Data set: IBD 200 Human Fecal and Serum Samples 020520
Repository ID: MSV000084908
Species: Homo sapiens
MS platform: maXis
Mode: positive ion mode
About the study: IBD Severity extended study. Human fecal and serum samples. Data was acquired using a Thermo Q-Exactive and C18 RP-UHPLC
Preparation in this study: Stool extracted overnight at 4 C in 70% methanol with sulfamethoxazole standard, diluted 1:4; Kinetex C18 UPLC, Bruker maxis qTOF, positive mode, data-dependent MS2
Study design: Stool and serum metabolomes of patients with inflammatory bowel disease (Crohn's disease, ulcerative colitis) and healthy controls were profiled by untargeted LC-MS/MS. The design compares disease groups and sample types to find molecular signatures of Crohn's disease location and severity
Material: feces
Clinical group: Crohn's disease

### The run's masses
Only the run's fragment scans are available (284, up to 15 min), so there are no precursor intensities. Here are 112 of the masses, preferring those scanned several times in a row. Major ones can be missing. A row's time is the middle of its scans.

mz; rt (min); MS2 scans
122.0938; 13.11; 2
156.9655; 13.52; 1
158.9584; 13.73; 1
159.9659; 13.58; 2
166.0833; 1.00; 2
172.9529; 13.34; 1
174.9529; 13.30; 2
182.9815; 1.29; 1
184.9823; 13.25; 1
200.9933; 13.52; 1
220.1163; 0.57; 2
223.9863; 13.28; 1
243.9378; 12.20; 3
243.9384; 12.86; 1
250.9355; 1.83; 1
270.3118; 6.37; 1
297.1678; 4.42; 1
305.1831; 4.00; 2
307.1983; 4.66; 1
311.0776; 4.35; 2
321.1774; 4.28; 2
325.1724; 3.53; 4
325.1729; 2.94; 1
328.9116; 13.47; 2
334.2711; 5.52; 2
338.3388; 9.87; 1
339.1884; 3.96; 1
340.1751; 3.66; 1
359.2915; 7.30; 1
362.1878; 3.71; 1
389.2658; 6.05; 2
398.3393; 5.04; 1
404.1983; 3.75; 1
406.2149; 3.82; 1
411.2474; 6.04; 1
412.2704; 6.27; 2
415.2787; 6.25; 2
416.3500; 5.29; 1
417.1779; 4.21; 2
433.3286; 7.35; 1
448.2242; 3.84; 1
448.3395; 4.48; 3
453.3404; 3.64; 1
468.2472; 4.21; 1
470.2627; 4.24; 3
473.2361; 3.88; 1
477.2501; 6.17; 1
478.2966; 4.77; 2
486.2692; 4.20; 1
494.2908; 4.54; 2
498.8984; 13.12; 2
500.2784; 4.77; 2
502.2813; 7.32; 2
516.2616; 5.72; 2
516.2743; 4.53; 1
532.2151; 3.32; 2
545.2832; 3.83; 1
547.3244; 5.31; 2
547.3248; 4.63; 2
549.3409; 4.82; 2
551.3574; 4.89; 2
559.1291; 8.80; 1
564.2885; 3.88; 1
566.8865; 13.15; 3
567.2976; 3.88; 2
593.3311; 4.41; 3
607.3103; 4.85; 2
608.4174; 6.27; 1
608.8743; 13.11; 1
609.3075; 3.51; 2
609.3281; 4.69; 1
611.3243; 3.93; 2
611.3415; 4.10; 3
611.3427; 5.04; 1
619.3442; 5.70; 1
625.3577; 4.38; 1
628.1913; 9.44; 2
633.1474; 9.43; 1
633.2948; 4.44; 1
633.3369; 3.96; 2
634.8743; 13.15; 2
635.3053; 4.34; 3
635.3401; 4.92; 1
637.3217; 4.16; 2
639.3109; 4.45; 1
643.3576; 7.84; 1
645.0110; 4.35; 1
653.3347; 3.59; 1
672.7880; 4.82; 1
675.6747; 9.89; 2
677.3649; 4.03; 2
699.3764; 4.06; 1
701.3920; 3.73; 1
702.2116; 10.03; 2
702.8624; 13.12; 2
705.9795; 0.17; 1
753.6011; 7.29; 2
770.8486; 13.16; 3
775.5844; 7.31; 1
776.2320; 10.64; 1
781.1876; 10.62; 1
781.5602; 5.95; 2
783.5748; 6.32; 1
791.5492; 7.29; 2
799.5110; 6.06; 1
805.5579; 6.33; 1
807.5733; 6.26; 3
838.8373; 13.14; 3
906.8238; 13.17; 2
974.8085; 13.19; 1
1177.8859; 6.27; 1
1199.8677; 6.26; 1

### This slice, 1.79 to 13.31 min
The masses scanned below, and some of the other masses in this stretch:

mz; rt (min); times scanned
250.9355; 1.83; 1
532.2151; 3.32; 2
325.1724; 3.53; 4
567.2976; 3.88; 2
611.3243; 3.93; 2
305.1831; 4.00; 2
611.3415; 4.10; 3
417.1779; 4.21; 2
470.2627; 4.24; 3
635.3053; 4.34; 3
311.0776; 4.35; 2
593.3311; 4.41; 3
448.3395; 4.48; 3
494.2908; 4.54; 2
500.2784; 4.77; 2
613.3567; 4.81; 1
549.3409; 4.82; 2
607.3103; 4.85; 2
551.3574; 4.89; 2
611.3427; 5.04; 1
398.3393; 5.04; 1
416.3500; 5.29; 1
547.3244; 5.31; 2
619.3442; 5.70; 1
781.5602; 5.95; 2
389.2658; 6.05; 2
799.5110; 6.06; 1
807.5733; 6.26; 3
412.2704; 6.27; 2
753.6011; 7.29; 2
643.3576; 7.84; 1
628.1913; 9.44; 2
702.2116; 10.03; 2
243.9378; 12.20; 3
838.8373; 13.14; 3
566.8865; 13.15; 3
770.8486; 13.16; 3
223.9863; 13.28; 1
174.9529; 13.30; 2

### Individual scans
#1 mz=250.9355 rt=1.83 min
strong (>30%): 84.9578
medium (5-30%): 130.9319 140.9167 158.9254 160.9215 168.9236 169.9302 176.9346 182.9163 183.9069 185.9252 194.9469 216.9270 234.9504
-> Likely inorganic or metal-containing ion. (p = 0.65)

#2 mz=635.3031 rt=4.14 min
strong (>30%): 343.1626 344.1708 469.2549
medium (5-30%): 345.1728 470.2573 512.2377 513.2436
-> Best ion formula, uncertain: C34H43N4O8+. (p = 0.53).
Peaks: m/z 344.1708 C16H26NO7+; m/z 469.2549 C23H37N2O8+; m/z 512.2377 C27H34N3O7+

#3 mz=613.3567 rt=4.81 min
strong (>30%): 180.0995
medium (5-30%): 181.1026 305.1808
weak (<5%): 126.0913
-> Best ion formula, uncertain: C33H49N4O7+. (p = 0.70).
Peaks: m/z 126.0913 C7H12NO+; m/z 305.1808 C12H25N4O5+

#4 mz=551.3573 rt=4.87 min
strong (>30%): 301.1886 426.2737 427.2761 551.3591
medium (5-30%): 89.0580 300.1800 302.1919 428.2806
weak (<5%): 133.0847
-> Best ion formula, uncertain: C32H47N4O4+. (p = 0.50).
Peaks: m/z 300.1800 C13H24N4O4+•; m/z 426.2737 C25H36N3O3+; m/z 551.3591 C32H47N4O4+ (precursor)

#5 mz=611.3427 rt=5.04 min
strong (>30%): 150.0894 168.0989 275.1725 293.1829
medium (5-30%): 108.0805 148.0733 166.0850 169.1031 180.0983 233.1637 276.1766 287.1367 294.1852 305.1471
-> Best ion formula, uncertain: C33H47N4O7+. (p = 0.85). Class: Tetrapyrroles and derivatives.
Peaks: m/z 108.0805 C7H10N+; m/z 180.0983 C5H14N3O4+; m/z 233.1637 C14H21N2O+

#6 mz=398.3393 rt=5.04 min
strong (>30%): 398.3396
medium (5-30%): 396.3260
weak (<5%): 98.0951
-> The ion is C27H44NO+.

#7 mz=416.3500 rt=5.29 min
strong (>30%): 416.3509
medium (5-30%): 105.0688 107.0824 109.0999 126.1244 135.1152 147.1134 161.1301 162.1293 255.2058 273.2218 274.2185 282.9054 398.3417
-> The ion is C27H46NO2+. A better scan would help confirm this.

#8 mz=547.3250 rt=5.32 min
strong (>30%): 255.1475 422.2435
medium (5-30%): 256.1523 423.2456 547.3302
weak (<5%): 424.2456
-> C32H43N4O4+; most likely C32H42N4O4 as [M+H]+. No structure assigned. (p = 0.80). Class: Tetrapyrroles and derivatives.
Peaks: m/z 255.1475 C13H21NO4+•; m/z 422.2435 C25H32N3O3+; m/z 547.3302 C32H43N4O4+ (precursor)

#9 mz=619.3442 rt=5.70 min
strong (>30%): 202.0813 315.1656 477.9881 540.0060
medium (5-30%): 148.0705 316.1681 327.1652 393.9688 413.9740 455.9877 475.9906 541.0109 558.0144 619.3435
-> Best ion formula, uncertain: C33H48N4NaO6+. Another ion of the same compound would help confirm this. Much of the strong signal is not assigned to this ion.

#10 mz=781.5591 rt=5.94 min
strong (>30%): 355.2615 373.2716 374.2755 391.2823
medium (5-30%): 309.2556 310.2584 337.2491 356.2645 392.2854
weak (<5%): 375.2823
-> The ion is C48H77O8+. A better scan would help confirm this. (p = 0.95).
Peaks: m/z 355.2615 C24H35O2+; m/z 373.2716 C24H37O3+; m/z 391.2823 C24H39O4+

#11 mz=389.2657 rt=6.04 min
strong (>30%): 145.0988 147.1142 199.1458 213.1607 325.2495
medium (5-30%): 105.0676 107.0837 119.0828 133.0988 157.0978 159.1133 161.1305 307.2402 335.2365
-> The ion is C24H37O4+. Another ion of the same compound would help confirm this. Much of the strong signal is not assigned to this ion.

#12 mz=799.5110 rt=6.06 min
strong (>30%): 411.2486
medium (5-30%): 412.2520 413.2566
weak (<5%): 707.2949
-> Best ion formula, uncertain: C48H72NaO8+. A better scan would help confirm this. (p = 0.88).
Peaks: m/z 411.2486 C24H36NaO4+

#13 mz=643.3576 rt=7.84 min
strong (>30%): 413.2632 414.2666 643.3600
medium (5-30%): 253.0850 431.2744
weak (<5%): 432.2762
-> C38H52NaO7+; most likely C38H52O7 as [M+Na]+. No structure assigned.

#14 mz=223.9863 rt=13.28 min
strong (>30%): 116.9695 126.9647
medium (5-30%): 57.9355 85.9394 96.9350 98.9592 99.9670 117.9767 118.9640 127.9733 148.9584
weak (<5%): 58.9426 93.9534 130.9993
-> Likely inorganic or metal-containing ion. (p = 0.65)

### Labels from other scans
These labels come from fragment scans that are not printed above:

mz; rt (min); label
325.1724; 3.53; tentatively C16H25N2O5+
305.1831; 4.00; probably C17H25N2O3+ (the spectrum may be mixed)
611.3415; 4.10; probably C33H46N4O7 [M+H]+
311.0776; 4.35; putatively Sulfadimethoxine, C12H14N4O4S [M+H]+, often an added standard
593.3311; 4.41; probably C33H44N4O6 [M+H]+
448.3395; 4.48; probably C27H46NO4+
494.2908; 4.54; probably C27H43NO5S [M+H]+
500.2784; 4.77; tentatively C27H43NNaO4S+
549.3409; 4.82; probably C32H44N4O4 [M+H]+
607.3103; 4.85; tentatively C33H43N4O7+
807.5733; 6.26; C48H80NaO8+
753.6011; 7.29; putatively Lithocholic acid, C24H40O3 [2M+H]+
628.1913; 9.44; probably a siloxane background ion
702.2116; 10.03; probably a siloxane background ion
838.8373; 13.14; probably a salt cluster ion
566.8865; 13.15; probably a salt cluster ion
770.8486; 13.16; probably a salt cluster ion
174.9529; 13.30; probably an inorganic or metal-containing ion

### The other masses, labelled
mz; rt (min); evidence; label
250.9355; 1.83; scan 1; probably an inorganic or metal-containing ion
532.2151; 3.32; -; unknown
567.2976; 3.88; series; likely an ethoxylated polymer, one of a series 44.026 Da apart in neutral mass
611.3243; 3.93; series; likely an ethoxylated polymer, one of a series 44.026 Da apart in neutral mass
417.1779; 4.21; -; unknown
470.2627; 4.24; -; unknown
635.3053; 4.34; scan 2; tentatively C34H43N4O8+
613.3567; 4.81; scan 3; tentatively C33H49N4O7+
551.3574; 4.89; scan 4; tentatively C32H47N4O4+
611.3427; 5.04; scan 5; tentatively C33H47N4O7+
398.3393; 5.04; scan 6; probably C27H44NO+
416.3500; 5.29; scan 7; probably C27H46NO2+
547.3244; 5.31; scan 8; probably C32H42N4O4 [M+H]+
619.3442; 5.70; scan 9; tentatively C33H48N4NaO6+ (the spectrum may be mixed)
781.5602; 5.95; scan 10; probably C48H77O8+
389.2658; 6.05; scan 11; probably C24H37O4+ (the spectrum may be mixed)
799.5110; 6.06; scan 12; tentatively C48H72NaO8+
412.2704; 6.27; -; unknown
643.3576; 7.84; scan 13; probably C38H52O7 [M+Na]+
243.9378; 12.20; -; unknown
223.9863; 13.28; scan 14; probably an inorganic or metal-containing ion